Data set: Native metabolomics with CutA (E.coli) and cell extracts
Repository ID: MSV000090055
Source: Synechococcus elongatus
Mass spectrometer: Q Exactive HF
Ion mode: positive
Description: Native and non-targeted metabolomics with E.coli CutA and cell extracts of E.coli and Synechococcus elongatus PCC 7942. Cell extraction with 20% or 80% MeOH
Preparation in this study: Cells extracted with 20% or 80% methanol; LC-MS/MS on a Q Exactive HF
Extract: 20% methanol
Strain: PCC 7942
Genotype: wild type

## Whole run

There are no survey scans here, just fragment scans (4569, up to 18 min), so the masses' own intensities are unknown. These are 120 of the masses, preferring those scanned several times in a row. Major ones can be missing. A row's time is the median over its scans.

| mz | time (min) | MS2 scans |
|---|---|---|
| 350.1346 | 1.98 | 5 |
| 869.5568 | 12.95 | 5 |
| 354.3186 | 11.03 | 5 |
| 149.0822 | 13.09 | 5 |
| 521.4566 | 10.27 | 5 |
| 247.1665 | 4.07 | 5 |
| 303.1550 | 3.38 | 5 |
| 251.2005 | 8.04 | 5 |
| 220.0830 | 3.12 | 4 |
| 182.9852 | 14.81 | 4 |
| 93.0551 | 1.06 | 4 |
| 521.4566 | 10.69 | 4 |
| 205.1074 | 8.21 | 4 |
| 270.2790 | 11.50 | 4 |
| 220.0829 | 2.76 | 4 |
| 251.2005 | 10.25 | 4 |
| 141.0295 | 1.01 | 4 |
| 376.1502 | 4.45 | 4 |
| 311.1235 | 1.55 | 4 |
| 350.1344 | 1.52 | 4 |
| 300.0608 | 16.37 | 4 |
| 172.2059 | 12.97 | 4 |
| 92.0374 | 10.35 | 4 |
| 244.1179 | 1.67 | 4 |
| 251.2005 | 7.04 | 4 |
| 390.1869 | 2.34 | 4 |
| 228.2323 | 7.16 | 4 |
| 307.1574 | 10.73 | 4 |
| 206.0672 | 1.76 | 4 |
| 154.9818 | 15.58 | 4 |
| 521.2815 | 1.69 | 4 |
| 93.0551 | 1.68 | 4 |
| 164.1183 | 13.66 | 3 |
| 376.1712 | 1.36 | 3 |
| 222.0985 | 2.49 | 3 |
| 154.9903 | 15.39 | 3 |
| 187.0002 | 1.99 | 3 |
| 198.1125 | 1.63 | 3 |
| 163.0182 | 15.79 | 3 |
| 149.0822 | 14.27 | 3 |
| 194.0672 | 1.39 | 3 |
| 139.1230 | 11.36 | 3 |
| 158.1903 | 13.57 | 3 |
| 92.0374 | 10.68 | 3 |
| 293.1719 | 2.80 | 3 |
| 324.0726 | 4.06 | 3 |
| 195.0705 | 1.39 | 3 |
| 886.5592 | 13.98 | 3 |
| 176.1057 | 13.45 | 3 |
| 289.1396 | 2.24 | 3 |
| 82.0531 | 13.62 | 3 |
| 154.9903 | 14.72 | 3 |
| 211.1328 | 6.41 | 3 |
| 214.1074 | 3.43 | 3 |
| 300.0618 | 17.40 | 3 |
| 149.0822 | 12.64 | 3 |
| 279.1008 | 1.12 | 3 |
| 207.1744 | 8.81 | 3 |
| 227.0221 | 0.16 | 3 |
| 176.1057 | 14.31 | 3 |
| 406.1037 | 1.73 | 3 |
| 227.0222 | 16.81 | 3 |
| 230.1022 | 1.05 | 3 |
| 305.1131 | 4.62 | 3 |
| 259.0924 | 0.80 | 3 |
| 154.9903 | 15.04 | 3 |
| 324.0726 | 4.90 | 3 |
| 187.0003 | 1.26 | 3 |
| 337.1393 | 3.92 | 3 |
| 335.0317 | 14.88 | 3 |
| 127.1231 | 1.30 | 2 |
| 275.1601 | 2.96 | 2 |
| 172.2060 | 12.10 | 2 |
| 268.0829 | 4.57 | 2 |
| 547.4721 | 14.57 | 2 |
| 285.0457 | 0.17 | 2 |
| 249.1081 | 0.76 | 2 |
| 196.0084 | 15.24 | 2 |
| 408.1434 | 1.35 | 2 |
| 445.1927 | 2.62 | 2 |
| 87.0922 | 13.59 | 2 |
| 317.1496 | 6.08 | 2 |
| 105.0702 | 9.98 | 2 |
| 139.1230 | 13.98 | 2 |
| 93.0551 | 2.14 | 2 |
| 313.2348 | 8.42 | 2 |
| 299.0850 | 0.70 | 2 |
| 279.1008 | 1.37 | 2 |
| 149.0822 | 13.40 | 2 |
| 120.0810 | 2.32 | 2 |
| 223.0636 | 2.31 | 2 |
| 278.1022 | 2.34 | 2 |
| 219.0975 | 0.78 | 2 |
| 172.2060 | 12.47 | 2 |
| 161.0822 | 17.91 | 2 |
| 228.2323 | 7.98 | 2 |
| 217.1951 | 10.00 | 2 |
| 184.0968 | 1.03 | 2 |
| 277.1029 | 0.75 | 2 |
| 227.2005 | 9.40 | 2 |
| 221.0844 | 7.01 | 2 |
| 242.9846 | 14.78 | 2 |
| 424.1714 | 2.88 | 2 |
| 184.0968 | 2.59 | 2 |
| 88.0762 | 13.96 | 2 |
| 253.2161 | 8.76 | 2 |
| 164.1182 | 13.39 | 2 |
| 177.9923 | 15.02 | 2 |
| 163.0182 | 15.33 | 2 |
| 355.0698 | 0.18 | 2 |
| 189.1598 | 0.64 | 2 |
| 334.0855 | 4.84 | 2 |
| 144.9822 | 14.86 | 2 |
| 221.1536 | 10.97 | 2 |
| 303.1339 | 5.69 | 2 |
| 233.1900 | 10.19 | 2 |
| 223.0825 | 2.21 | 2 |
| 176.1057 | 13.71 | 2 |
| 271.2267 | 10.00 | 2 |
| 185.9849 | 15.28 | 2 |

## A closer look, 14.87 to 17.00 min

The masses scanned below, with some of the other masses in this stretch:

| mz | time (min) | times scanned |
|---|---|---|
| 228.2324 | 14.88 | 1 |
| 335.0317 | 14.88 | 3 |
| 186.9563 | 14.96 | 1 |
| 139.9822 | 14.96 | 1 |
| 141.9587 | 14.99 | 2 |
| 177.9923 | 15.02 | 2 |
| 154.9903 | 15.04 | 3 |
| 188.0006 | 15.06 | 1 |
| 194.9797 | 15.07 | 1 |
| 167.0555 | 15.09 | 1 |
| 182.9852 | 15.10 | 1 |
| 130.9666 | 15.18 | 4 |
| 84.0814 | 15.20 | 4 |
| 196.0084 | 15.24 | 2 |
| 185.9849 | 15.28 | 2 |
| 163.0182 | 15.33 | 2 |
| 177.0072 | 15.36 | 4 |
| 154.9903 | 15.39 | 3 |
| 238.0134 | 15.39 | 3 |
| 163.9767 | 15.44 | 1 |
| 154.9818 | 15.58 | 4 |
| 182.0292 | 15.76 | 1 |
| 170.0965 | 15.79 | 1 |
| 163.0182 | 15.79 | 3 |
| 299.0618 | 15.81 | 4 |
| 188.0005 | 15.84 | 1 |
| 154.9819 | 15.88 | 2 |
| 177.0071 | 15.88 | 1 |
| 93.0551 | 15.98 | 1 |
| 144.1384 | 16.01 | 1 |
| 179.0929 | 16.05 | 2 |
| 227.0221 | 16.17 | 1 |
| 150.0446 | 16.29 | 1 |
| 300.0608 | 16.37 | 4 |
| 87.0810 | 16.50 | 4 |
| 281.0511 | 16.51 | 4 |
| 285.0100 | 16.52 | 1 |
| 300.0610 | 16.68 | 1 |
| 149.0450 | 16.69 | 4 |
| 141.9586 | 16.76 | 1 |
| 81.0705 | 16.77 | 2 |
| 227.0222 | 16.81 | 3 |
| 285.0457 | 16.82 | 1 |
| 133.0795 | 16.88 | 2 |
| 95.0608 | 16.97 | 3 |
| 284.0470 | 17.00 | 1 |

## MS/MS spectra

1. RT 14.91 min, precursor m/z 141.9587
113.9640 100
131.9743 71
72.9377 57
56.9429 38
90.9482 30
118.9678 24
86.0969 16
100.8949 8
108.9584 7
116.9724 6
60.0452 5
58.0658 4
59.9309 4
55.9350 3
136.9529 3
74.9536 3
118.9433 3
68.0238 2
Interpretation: Likely inorganic or metal-containing ion. Estimated probability 0.80.

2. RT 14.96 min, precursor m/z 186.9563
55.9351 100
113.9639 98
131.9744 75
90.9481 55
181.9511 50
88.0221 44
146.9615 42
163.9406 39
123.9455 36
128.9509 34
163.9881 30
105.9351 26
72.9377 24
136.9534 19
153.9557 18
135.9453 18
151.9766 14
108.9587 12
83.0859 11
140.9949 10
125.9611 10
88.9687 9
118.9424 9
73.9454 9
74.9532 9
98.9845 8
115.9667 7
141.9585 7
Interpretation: Likely inorganic or metal-containing ion. Estimated probability 0.80.

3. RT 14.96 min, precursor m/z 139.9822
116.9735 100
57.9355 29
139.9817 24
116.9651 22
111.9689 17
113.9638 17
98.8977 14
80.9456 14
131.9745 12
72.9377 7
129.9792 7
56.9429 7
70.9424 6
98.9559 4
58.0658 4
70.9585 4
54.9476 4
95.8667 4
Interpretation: Likely inorganic or metal-containing ion. Estimated probability 0.80.

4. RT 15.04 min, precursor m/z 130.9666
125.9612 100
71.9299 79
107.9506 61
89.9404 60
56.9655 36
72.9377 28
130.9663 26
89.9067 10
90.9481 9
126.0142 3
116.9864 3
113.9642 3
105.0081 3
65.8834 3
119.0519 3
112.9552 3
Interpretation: Likely inorganic or metal-containing ion. Estimated probability 0.80.

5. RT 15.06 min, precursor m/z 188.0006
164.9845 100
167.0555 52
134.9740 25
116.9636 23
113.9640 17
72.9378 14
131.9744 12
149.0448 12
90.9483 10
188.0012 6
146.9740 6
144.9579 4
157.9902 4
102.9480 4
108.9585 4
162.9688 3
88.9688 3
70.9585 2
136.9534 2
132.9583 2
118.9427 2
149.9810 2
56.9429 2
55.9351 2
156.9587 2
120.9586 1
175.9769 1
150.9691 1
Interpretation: Likely inorganic or metal-containing ion. Estimated probability 0.80.

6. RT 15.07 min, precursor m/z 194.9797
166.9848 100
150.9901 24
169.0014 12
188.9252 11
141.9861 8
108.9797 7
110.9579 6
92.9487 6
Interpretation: Likely inorganic or metal-containing ion. Estimated probability 0.80.

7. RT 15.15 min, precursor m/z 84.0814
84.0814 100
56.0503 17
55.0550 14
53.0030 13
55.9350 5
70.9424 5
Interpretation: Mass differences fit C2H4 to 56.0503. Ion formula probably C5H10N+. Estimated probability 0.88.
Candidates for C5H9N [M+H]+, with the chance of each:
- 5% 2-methyl-1-azabicyclo[1.1.1]pentane, CC1C2CN1C2
- 5% 1,2,3,6-Tetrahydropyridine, C1=CCNCC1
- 5% 2-Methylbutyronitrile, CCC(C)C#N
- 85% other

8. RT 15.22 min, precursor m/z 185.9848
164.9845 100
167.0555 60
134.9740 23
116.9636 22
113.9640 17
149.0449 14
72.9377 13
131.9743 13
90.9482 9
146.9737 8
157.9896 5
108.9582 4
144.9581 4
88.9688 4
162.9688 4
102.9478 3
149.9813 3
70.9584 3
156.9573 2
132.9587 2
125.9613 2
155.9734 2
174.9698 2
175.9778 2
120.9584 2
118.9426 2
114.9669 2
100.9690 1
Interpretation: Likely inorganic or metal-containing ion. Estimated probability 0.80.

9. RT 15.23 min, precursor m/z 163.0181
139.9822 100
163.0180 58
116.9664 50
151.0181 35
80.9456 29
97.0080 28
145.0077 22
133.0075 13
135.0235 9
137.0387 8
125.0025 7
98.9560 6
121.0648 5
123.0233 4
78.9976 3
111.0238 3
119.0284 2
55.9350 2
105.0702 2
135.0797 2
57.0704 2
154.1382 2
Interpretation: Mass differences fit H2O to 145.0077, CH2O to 133.0075.

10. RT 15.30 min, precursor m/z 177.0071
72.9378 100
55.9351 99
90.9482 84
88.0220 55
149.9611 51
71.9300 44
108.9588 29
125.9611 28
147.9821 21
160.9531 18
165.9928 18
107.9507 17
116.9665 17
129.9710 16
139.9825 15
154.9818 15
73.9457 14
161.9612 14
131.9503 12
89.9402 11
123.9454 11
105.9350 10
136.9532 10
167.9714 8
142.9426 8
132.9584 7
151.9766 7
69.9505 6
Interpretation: Likely inorganic or metal-containing ion. Estimated probability 0.80.

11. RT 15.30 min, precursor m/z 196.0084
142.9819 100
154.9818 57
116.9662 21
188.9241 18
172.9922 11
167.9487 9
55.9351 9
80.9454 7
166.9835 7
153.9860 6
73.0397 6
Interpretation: Likely inorganic or metal-containing ion. Estimated probability 0.80.

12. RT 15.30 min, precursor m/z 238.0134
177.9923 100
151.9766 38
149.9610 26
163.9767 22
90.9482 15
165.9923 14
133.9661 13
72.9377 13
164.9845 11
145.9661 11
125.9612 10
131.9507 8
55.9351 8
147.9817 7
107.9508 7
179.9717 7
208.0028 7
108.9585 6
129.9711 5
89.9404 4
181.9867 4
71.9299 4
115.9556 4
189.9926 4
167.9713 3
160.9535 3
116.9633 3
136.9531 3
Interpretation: Likely inorganic or metal-containing ion. Estimated probability 0.80.

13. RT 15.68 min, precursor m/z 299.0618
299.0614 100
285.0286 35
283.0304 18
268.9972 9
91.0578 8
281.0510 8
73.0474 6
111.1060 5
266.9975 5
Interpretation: Likely metal adduct ion. Estimated probability 0.52.

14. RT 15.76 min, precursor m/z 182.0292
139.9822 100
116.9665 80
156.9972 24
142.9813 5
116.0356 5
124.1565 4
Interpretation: Likely inorganic or metal-containing ion. Estimated probability 0.80.

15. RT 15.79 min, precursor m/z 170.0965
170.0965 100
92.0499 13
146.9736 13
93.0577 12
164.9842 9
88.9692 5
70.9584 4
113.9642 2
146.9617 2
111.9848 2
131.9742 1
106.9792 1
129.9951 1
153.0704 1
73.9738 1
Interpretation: Mass differences fit C6H6 to 92.0499. The ion is C12H12N+.

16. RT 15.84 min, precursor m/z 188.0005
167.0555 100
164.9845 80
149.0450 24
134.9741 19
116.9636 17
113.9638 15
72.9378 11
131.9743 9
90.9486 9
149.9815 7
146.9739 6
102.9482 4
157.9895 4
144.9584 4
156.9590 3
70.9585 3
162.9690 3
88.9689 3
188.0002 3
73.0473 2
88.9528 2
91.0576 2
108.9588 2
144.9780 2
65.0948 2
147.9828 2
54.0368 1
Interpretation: Likely inorganic or metal-containing ion. Estimated probability 0.80.

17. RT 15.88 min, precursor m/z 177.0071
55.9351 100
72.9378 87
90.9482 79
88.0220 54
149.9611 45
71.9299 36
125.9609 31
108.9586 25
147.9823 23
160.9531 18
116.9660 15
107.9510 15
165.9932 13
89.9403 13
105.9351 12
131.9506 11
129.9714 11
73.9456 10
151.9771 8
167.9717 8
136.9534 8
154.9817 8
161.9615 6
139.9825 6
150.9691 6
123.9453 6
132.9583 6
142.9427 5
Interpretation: Likely inorganic or metal-containing ion. Estimated probability 0.80.

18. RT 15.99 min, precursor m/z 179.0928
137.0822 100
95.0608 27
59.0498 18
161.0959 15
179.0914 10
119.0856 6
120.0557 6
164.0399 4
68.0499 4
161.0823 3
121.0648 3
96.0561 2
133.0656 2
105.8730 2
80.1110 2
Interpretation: Mass differences fit C2H2O to 137.0822. C8H11N4O+; most likely C8H10N4O as [M+H]+. No structure assigned. Estimated probability 0.90.

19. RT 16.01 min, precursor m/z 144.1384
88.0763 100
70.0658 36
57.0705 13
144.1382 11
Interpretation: Mass differences fit C4H8 to 88.0763. Likely Valnoctamide, CCC(C)C(CC)C(N)=O or a close isomer (C8H17NO, [M+H]+). Estimated probability 0.74. Class: Fatty Acyls.
Candidates for C8H17NO [M+H]+, with the chance of each:
- 36% Valnoctamide, CCC(C)C(CC)C(N)=O
- 4% 1-tert-butylpyrrolidin-3-ol, CC(C)(C)N1CCC(O)C1
- 60% other

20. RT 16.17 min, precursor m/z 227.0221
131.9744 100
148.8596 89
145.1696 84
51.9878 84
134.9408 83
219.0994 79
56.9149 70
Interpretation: Likely inorganic or metal-containing ion. Estimated probability 0.65.

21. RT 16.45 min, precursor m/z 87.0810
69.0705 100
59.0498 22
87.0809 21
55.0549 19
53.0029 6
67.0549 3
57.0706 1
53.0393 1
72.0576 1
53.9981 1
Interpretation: Mass differences fit H2O to 69.0705, C2H4 to 59.0498, CH4O to 55.0549. C5H11O+; most likely C5H10O as [M+H]+. No structure assigned. Estimated probability 0.88.
Candidates for C5H10O [M+H]+, with the chance of each:
- 20% Pentanal, CCCCC=O
- 6% Cyclopentanol, OC1CCCC1
- 5% 1-Penten-3-ol, C=CC(O)CC
- 5% Tetrahydropyran, C1CCOCC1
- 64% other

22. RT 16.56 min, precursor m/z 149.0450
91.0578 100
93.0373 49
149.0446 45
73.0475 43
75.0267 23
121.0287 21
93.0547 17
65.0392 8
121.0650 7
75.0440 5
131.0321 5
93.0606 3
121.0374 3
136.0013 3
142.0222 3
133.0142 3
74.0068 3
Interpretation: Fragments with one fitting formula: 93.0547 C3H9O3+.

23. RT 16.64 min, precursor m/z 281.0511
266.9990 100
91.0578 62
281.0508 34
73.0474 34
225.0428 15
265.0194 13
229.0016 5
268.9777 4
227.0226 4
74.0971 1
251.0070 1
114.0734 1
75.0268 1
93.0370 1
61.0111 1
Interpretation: Likely siloxane background ion. Estimated probability 0.95.

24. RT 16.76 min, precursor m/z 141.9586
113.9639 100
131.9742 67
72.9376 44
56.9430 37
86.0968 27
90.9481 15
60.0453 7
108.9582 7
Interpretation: Likely inorganic or metal-containing ion. Estimated probability 0.80.

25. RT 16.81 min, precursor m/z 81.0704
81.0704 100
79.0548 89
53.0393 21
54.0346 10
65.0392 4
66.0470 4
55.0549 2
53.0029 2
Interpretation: Mass differences fit C2H4 to 53.0393. Fragments with one fitting formula: 79.0548 C6H7+.

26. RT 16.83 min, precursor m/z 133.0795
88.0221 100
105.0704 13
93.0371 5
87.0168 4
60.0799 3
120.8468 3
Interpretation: Mass differences fit C2H7N to 88.0221. [M+H]+ of C5H12N2S; best candidate, uncertain: Tetramethylthiourea, CN(C)C(=S)N(C)C. Estimated probability 0.62. Class: Thioureas.
Candidates for C5H12N2S [M+H]+, with the chance of each:
- 62% Tetramethylthiourea, CN(C)C(=S)N(C)C
- 4% N,N'-Diethylthiourea, CCNC(=S)NCC
- 34% other

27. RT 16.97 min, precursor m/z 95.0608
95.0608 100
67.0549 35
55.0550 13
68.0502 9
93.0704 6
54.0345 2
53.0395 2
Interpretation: Mass differences fit HCN to 68.0502.

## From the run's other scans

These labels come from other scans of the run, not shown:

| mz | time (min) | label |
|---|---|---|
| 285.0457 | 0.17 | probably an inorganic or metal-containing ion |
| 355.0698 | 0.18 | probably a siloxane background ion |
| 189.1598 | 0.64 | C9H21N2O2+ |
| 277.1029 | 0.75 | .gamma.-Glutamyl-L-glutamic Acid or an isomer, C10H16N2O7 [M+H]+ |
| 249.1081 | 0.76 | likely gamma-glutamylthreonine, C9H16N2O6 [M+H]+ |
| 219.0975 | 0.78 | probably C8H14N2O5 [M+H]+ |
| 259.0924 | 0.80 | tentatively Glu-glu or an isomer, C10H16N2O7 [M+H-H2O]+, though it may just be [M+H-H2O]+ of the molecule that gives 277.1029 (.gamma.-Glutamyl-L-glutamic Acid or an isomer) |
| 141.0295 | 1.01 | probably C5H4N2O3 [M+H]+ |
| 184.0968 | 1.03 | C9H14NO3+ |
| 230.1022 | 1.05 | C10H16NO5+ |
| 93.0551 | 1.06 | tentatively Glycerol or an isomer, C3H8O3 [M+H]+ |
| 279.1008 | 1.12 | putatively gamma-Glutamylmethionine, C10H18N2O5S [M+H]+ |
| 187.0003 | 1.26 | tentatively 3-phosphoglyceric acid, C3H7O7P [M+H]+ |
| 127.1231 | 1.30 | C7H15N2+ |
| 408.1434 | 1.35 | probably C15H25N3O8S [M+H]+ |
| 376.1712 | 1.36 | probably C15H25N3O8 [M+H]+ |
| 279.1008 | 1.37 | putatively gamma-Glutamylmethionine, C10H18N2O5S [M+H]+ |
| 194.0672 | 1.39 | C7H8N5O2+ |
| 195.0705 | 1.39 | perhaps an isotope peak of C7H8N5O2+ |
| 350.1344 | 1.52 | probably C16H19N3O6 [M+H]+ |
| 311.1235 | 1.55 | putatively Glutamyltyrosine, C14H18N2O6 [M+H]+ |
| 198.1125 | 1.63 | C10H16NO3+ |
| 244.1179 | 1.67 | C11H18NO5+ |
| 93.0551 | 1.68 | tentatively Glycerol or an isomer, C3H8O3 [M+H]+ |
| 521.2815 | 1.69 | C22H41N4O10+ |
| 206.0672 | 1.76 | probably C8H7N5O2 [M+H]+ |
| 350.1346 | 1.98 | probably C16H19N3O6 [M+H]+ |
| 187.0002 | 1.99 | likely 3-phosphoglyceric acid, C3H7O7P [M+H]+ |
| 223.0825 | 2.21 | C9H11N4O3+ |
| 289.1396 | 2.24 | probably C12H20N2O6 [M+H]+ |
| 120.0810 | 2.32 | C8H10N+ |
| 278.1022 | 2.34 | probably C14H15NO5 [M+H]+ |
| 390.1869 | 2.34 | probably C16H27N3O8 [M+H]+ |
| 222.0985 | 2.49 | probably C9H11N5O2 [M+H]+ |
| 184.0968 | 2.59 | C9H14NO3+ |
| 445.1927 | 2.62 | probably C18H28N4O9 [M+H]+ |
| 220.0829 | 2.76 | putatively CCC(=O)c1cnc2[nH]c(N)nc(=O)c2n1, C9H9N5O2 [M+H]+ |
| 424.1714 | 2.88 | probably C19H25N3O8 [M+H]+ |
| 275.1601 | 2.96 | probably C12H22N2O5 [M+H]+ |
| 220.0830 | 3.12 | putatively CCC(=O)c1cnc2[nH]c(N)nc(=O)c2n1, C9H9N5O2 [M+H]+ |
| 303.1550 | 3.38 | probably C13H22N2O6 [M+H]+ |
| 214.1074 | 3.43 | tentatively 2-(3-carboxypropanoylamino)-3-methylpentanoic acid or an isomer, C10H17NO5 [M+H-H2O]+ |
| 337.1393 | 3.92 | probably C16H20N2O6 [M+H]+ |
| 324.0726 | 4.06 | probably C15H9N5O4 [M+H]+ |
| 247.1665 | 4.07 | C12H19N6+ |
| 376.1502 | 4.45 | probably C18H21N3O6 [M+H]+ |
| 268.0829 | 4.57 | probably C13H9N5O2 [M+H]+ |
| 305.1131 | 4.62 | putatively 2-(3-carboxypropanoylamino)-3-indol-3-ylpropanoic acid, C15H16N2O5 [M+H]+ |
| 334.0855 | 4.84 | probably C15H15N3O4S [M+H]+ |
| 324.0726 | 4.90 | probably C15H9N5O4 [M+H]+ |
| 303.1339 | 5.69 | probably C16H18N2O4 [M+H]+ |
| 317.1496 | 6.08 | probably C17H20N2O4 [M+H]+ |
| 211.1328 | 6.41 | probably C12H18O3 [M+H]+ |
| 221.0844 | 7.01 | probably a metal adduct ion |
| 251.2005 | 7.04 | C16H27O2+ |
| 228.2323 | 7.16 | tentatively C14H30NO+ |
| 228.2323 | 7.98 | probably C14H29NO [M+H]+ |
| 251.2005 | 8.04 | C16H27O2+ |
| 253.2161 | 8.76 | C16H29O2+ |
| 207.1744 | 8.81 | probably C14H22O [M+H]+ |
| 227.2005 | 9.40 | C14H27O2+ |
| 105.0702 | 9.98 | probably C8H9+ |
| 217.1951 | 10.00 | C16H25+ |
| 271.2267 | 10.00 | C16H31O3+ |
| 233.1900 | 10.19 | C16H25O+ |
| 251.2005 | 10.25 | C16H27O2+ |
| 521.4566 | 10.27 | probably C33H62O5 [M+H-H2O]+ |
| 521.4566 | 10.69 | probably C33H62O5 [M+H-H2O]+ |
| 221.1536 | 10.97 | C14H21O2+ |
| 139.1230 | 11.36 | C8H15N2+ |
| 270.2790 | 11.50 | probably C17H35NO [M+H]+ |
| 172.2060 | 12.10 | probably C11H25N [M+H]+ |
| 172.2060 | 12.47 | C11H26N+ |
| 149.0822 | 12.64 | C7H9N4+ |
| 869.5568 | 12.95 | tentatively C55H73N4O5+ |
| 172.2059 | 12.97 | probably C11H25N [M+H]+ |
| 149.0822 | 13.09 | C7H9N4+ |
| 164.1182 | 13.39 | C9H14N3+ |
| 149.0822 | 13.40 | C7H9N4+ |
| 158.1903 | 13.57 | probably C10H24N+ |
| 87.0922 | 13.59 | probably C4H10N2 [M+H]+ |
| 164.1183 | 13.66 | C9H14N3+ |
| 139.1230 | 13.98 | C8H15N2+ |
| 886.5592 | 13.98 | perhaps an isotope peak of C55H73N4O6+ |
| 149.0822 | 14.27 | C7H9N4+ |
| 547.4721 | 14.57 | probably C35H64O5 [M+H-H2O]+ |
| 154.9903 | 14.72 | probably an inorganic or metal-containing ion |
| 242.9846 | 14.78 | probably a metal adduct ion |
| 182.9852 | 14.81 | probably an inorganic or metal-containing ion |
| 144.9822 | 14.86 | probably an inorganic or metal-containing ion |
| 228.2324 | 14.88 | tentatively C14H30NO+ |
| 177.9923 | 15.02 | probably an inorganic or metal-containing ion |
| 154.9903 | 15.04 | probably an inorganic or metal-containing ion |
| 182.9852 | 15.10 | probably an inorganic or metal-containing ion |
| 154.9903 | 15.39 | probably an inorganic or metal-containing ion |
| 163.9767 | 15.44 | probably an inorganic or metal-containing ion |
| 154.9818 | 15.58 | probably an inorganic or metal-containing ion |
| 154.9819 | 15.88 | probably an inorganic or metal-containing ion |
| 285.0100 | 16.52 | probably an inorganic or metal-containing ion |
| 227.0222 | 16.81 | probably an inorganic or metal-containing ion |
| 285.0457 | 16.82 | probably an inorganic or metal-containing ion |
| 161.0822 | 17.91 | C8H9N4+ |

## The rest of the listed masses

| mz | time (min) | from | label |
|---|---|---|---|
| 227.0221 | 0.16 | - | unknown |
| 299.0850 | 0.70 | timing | probably [M+Na]+ of the molecule that gives 277.1029 (.gamma.-Glutamyl-L-glutamic Acid or an isomer) |
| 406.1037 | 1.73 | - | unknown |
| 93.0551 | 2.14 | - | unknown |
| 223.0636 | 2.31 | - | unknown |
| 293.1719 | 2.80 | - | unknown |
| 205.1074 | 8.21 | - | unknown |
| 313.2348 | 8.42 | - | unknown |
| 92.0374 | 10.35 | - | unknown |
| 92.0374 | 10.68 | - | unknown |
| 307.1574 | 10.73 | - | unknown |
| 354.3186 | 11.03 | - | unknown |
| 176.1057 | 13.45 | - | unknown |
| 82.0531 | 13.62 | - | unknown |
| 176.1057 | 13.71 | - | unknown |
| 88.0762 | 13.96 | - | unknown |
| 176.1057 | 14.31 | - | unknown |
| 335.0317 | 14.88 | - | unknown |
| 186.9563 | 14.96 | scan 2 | probably an inorganic or metal-containing ion |
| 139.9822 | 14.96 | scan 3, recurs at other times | probably an inorganic or metal-containing ion (perhaps background, or a peak's tail) |
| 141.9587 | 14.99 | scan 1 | probably an inorganic or metal-containing ion |
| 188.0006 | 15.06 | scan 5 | probably an inorganic or metal-containing ion |
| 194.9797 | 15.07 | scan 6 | probably an inorganic or metal-containing ion |
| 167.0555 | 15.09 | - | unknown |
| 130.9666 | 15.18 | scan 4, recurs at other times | probably an inorganic or metal-containing ion (perhaps background, or a peak's tail) |
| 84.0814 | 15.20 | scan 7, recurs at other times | tentatively C5H10N+ (perhaps background, or a peak's tail) |
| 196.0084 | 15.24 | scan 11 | probably an inorganic or metal-containing ion |
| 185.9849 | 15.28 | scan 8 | probably an inorganic or metal-containing ion |
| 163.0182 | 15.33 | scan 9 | unknown |
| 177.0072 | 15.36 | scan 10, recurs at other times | probably an inorganic or metal-containing ion (perhaps background, or a peak's tail) |
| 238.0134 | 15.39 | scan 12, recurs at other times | probably an inorganic or metal-containing ion (perhaps background, or a peak's tail) |
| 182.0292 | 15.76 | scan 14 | probably an inorganic or metal-containing ion |
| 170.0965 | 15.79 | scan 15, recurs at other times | probably C12H12N+ (perhaps background, or a peak's tail) |
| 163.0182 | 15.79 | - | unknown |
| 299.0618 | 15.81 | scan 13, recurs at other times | probably a metal adduct ion (perhaps background, or a peak's tail) |
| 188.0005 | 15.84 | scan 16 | probably an inorganic or metal-containing ion |
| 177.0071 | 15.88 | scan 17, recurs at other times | probably an inorganic or metal-containing ion (perhaps background, or a peak's tail) |
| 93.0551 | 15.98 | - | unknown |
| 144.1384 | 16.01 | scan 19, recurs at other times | likely Valnoctamide or an isomer, C8H17NO [M+H]+ (perhaps background, or a peak's tail) |
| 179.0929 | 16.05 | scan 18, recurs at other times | probably C8H10N4O [M+H]+ (perhaps background, or a peak's tail) |
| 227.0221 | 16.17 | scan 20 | probably an inorganic or metal-containing ion |
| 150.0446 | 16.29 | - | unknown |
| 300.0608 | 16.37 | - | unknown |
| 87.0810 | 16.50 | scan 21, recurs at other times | probably C5H10O [M+H]+ (perhaps background, or a peak's tail) |
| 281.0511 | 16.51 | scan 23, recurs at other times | probably a siloxane background ion (perhaps background, or a peak's tail) |
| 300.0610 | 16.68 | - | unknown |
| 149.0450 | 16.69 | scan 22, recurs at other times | unknown (perhaps background, or a peak's tail) |
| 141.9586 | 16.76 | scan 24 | probably an inorganic or metal-containing ion |
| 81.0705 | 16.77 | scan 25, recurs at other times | unknown (perhaps background, or a peak's tail) |
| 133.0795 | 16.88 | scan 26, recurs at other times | tentatively Tetramethylthiourea, C5H12N2S [M+H]+, usually a lab contaminant (perhaps background, or a peak's tail) |
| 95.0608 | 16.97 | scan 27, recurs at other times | unknown (perhaps background, or a peak's tail) |
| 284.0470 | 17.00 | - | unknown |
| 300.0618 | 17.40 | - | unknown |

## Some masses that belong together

- At 0.75 min, 2 masses probably come from one molecule, .gamma.-Glutamyl-L-glutamic Acid or an isomer (C10H16N2O7): 277.1029 [M+H]+ and 299.0850 [M+Na]+.